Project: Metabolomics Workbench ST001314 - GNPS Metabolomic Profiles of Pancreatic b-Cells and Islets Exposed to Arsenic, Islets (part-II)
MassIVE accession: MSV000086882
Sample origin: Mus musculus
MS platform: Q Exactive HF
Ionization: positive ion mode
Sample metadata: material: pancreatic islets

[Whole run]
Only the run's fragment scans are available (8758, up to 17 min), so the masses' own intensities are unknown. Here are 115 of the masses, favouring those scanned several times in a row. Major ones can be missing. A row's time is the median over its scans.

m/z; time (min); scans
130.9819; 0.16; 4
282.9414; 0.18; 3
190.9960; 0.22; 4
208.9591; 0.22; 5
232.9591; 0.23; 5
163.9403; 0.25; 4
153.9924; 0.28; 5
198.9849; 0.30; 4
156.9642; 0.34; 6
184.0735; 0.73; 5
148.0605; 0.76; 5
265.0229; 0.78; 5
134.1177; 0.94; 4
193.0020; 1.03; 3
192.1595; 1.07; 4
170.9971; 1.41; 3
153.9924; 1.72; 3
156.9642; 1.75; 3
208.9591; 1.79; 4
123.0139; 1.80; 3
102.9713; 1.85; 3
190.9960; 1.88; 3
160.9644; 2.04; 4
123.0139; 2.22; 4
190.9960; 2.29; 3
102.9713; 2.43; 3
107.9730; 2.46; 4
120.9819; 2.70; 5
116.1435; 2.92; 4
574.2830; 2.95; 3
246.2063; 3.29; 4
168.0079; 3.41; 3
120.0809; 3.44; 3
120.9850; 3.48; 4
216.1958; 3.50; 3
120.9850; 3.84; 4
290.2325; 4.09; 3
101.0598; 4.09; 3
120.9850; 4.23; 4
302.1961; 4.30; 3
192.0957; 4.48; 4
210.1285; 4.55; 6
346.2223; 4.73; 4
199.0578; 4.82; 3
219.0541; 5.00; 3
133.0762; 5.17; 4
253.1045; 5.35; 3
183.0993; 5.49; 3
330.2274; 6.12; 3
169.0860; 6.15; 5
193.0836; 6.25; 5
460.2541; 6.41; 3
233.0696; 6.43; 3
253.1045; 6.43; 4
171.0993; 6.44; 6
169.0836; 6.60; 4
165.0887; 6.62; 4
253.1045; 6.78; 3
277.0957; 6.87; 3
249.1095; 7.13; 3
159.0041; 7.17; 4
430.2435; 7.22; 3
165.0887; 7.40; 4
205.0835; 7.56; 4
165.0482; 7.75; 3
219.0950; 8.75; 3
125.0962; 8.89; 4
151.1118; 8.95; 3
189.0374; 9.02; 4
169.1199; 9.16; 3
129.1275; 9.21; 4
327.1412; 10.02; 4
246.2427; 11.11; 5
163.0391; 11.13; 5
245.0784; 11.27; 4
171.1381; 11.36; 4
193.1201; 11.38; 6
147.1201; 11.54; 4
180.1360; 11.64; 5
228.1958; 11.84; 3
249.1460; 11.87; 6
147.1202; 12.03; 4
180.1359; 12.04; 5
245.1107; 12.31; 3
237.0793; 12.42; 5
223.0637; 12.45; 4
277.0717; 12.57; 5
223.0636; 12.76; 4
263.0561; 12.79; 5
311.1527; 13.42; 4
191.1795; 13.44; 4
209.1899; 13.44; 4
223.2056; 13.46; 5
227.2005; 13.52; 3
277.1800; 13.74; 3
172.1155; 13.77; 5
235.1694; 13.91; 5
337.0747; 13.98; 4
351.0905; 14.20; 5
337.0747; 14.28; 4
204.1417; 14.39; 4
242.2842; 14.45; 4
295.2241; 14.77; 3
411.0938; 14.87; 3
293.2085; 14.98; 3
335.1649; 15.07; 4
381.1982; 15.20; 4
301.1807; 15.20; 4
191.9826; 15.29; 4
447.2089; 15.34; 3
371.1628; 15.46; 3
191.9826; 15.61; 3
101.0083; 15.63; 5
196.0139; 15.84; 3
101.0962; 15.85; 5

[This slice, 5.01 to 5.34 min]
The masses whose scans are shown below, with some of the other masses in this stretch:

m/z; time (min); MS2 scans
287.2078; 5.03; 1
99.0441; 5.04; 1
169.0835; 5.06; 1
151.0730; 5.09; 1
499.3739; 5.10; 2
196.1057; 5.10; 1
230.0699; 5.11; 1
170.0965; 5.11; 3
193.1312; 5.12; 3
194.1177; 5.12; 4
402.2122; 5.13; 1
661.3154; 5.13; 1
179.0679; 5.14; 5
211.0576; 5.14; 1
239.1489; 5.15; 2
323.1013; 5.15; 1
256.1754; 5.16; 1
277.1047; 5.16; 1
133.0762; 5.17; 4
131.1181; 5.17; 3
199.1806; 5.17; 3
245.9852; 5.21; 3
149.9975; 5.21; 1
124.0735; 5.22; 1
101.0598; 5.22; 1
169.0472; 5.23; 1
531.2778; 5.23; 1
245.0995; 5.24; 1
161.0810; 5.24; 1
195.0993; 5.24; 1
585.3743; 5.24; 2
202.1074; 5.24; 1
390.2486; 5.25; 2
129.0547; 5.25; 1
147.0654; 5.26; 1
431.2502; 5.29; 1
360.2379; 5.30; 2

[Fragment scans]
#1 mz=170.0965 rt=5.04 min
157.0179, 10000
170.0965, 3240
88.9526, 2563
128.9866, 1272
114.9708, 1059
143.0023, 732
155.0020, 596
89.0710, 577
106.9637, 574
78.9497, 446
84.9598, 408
Best ion formula, uncertain: C12H12N+. Some main peaks are unassigned, so the spectrum may be mixed.

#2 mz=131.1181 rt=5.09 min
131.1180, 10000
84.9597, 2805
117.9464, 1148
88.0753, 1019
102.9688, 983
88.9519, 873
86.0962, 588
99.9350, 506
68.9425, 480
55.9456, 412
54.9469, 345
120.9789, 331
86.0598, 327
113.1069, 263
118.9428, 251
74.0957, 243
Likely inorganic or metal-containing ion. (p = 0.80)

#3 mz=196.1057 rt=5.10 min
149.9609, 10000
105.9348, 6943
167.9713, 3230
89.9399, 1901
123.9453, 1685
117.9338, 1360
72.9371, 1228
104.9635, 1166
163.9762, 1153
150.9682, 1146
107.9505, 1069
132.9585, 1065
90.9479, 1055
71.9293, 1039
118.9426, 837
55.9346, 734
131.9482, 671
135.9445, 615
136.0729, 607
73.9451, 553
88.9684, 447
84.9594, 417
Likely inorganic or metal-containing ion. (p = 0.80)

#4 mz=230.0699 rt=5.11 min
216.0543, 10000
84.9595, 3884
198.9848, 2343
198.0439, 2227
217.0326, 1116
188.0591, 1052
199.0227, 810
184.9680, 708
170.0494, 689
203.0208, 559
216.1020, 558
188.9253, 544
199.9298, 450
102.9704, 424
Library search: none. No formula scored well. Mass differences fit CH4O to 198.0439, C2H2O to 188.0591.

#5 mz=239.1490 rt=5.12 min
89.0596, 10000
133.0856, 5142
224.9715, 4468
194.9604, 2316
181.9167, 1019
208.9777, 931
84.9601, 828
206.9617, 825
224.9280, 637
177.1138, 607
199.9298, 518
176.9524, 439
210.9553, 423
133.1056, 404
[M+H]+ of C10H22O6; best candidate, uncertain: pentaethylene glycol, OCCOCCOCCOCCOCCO. (p = 0.52).
Possible structures for C10H22O6 [M+H]+ (probability):
  pentaethylene glycol, OCCOCCOCCOCCOCCO, p=52%
  other, p=48%
Annotated peaks:
  m/z 133.0856 C6H13O3+ (C4H10O3 lost)
  m/z 89.0596 C4H9O2+ (C6H14O4 lost)

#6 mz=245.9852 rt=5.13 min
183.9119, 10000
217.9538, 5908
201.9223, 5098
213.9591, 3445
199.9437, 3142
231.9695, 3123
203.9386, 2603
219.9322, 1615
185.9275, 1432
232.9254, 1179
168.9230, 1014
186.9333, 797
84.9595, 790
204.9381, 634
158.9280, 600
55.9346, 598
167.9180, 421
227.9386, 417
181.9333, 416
Likely inorganic or metal-containing ion. (p = 0.80)

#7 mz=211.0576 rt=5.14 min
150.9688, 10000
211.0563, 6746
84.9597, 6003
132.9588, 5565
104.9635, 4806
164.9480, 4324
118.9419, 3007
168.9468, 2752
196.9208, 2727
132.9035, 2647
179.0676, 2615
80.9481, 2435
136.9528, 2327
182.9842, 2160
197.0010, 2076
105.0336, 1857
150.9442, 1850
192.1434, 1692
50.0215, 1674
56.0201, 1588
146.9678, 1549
Likely inorganic or metal-containing ion. (p = 0.80)

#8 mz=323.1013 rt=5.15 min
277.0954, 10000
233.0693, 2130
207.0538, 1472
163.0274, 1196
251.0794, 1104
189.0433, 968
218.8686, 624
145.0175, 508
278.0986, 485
Likely metal adduct ion. (p = 0.51)

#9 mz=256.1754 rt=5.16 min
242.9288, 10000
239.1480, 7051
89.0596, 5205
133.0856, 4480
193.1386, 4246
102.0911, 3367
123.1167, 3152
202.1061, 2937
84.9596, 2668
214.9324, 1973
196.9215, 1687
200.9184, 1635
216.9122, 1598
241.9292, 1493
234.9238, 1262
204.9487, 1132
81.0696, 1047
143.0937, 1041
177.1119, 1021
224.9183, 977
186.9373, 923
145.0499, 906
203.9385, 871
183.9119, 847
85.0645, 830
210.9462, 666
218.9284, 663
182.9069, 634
Elutes with scan 5, and together they fit one molecule, C10H22O6, as [M+H]+ there and [M+NH4]+ here. The ion is then C10H26NO6+.

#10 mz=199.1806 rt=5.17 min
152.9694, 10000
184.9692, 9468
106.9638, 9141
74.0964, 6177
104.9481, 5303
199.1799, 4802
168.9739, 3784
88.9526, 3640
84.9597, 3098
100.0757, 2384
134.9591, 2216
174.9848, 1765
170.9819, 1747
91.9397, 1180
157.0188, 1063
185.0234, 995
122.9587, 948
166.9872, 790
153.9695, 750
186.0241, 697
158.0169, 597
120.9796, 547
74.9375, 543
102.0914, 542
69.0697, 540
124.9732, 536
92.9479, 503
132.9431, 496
Likely inorganic or metal-containing ion. (p = 0.80)

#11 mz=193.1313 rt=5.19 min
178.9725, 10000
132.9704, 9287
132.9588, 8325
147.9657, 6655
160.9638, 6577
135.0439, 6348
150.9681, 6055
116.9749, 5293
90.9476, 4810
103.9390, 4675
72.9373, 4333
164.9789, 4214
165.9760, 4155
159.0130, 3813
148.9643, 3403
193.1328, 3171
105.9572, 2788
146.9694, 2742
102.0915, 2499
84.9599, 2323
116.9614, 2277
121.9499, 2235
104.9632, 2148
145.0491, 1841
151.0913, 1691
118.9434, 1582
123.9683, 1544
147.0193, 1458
Likely inorganic or metal-containing ion. (p = 0.80)

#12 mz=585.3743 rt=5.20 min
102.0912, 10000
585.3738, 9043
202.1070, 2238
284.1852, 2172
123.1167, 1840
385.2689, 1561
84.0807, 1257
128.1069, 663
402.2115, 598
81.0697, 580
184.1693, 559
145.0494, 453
Best ion formula, uncertain: C30H53N2O9+. (p = 0.69).
Possible structures for C30H52N2O9 [M+H]+ (probability):
  CC1(C)CC(OC(=O)CCC(=O)OC2CC(C)(C)N(CCOC(=O)CCC(=O)O)C(C)(C)C2)CC(C)(C)N1CCO (in silico), p=10%
  other, p=90%
Annotated peaks:
  m/z 585.3738 C30H53N2O9+ precursor
  m/z 402.2115 C19H32NO8+ (C11H21NO lost)
  m/z 385.2689 C20H37N2O5+
  m/z 284.1852 C15H26NO4+
  m/z 202.1070 C9H16NO4+
  m/z 184.1693 C11H22NO+
  m/z 145.0494 C6H9O4+
  m/z 128.1069 C7H14NO+
  m/z 123.1167 C9H15+
  m/z 102.0912 C5H12NO+
  m/z 84.0807 C5H10N+
  m/z 81.0697 C6H9+

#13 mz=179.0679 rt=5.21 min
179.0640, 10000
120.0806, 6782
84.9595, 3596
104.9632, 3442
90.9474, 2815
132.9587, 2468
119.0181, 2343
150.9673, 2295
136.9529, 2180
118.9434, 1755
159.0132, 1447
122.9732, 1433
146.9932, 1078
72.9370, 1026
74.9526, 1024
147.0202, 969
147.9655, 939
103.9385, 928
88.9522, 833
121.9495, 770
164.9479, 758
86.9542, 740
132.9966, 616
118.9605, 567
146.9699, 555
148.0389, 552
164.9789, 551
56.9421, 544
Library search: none. No formula scored well.

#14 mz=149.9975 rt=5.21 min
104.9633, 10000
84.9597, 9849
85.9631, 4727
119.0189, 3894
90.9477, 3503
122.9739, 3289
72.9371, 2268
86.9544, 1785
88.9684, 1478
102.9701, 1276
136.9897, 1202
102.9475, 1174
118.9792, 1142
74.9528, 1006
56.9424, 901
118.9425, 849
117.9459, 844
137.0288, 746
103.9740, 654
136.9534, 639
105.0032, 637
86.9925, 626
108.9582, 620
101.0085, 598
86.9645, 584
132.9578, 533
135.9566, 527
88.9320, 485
Likely inorganic or metal-containing ion. (p = 0.80)

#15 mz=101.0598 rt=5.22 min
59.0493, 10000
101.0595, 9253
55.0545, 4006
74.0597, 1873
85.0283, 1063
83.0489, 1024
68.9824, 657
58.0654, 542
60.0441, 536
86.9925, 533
Ion formula C5H9O2+; adduct and structure open. (p = 0.92). Likely class: Lactones.
Annotated peaks:
  m/z 101.0595 C5H9O2+ precursor
  m/z 85.0283 C4H5O2+ (CH4 lost)
  m/z 83.0489 C5H7O+ (H2O lost)
  m/z 59.0493 C3H7O+ (C2H2O lost)
  m/z 55.0545 C4H7+ (CH2O2 lost)

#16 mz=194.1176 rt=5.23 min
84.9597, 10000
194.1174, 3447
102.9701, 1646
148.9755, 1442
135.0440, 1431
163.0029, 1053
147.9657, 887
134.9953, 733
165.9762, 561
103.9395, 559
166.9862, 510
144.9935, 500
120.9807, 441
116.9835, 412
Best ion formula, uncertain: C11H16NO2+. This spectrum alone may not be enough to confirm it. Some main peaks are unassigned, so the spectrum may be mixed.

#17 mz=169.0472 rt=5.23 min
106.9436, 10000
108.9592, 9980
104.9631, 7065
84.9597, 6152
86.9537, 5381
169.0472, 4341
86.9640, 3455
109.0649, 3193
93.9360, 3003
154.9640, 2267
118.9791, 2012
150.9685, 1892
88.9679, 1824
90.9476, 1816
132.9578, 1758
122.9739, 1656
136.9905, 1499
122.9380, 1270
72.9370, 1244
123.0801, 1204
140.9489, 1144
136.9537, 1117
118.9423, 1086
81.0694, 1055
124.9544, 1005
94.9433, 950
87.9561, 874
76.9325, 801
Best ion formula, uncertain: C6H10NaO4+. Another ion of the same compound would help confirm this. Some main peaks are unassigned, so the spectrum may be mixed.

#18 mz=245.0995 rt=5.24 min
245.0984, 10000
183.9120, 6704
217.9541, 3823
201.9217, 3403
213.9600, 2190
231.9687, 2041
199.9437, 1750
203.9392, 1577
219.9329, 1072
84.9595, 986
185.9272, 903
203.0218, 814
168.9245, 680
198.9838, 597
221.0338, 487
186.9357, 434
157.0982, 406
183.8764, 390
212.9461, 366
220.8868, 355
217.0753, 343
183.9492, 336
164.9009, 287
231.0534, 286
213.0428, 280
Likely inorganic or metal-containing ion. (p = 0.80)

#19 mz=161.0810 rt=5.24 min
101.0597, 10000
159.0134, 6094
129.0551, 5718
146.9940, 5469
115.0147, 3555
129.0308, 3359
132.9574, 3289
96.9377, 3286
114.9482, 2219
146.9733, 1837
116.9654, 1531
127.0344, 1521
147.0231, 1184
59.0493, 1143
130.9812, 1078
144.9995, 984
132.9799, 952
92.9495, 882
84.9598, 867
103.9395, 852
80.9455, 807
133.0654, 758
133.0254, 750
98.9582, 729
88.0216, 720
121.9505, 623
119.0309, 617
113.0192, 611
C7H13O4+; most likely C7H12O4 as [M+H]+. No structure assigned. Some main peaks are unassigned, so the spectrum may be mixed.

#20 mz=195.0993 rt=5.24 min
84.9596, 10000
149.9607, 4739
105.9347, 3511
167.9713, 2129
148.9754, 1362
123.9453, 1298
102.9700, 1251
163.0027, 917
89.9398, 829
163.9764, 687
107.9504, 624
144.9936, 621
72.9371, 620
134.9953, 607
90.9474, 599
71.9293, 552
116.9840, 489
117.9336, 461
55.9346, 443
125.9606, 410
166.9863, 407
Likely inorganic or metal-containing ion. (p = 0.80)

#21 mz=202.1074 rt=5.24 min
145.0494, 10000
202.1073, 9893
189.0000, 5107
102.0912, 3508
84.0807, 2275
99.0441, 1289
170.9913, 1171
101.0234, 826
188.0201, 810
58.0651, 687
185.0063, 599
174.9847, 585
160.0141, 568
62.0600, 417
Best ion formula, uncertain: C9H16NO4+. (p = 0.87).
Annotated peaks:
  m/z 202.1073 C9H16NO4+ precursor
  m/z 145.0494 C6H9O4+ (C3H7N lost)
  m/z 102.0912 C5H12NO+ (C4H4O3 lost)
  m/z 101.0234 C4H5O3+ (C5H11NO lost)
  m/z 99.0441 C5H7O2+ (C4H9NO2 lost)
  m/z 84.0807 C5H10N+ (C4H6O4 lost)
  m/z 62.0600 C2H8NO+ (C7H8O3 lost)
  m/z 58.0651 C3H8N+ (C6H8O4 lost)

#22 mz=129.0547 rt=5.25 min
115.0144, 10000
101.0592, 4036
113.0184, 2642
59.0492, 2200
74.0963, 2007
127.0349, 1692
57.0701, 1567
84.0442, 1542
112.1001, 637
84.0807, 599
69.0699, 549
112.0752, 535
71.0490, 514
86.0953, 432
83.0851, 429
Best ion formula, uncertain: C6H9O3+. Some main peaks are unassigned, so the spectrum may be mixed.

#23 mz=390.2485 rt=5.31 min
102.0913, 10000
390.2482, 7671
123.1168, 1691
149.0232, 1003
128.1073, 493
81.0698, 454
Best ion formula, uncertain: C19H36NO7+. (p = 0.83).
Annotated peaks:
  m/z 390.2482 C19H36NO7+ precursor
  m/z 149.0232 C8H5O3+
  m/z 128.1073 C7H14NO+
  m/z 123.1168 C9H15+
  m/z 102.0913 C5H12NO+
  m/z 81.0698 C6H9+

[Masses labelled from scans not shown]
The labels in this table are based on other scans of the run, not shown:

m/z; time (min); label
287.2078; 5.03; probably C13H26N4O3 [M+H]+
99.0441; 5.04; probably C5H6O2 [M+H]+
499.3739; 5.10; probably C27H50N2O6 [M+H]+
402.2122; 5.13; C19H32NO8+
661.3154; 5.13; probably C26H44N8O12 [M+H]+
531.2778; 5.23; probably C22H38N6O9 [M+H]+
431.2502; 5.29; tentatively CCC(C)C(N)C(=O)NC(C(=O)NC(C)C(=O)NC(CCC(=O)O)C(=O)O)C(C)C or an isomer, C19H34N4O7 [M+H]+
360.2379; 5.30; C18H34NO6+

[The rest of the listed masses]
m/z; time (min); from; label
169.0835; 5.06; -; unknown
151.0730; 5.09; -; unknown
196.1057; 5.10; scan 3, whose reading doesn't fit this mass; unknown
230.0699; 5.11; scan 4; unknown
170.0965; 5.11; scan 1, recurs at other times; tentatively C12H12N+ (the spectrum may be mixed) (perhaps background, or a peak's tail)
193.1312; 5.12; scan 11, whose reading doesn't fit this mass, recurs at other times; unknown (perhaps background, or a peak's tail)
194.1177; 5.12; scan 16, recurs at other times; tentatively C11H16NO2+ (the spectrum may be mixed) (perhaps background, or a peak's tail)
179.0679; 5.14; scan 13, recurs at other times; unknown (perhaps background, or a peak's tail)
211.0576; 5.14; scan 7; probably an inorganic or metal-containing ion
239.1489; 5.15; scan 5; tentatively pentaethylene glycol, C10H22O6 [M+H]+, usually a lab contaminant
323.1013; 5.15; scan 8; probably a metal adduct ion
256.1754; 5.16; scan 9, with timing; probably [M+NH4]+ of the molecule that gives 239.1489 (tentatively pentaethylene glycol), usually a lab contaminant
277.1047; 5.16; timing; probably [M+K]+ of the molecule that gives 239.1489 (tentatively pentaethylene glycol), usually a lab contaminant
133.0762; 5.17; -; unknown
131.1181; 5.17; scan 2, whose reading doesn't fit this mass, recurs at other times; unknown (perhaps background, or a peak's tail)
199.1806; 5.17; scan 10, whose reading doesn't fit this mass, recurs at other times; unknown (perhaps background, or a peak's tail)
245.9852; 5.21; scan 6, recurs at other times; probably an inorganic or metal-containing ion (perhaps background, or a peak's tail)
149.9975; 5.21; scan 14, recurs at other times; probably an inorganic or metal-containing ion (perhaps background, or a peak's tail)
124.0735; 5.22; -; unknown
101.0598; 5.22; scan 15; C5H9O2+
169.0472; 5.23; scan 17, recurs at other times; tentatively C6H10NaO4+ (the spectrum may be mixed) (perhaps background, or a peak's tail)
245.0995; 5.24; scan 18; probably an inorganic or metal-containing ion
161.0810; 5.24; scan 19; probably C7H12O4 [M+H]+ (the spectrum may be mixed)
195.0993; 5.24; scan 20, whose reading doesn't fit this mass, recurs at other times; unknown (perhaps background, or a peak's tail)
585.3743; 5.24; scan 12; tentatively C30H53N2O9+
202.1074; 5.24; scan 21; tentatively C9H16NO4+
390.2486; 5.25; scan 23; tentatively C19H36NO7+
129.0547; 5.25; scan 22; tentatively C6H9O3+ (the spectrum may be mixed)
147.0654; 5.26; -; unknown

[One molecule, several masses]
- At 5.15 min, 3 masses probably come from one molecule, tentatively pentaethylene glycol (C10H22O6), usually a lab contaminant: 239.1489 [M+H]+, 256.1754 [M+NH4]+ and 277.1047 [M+K]+.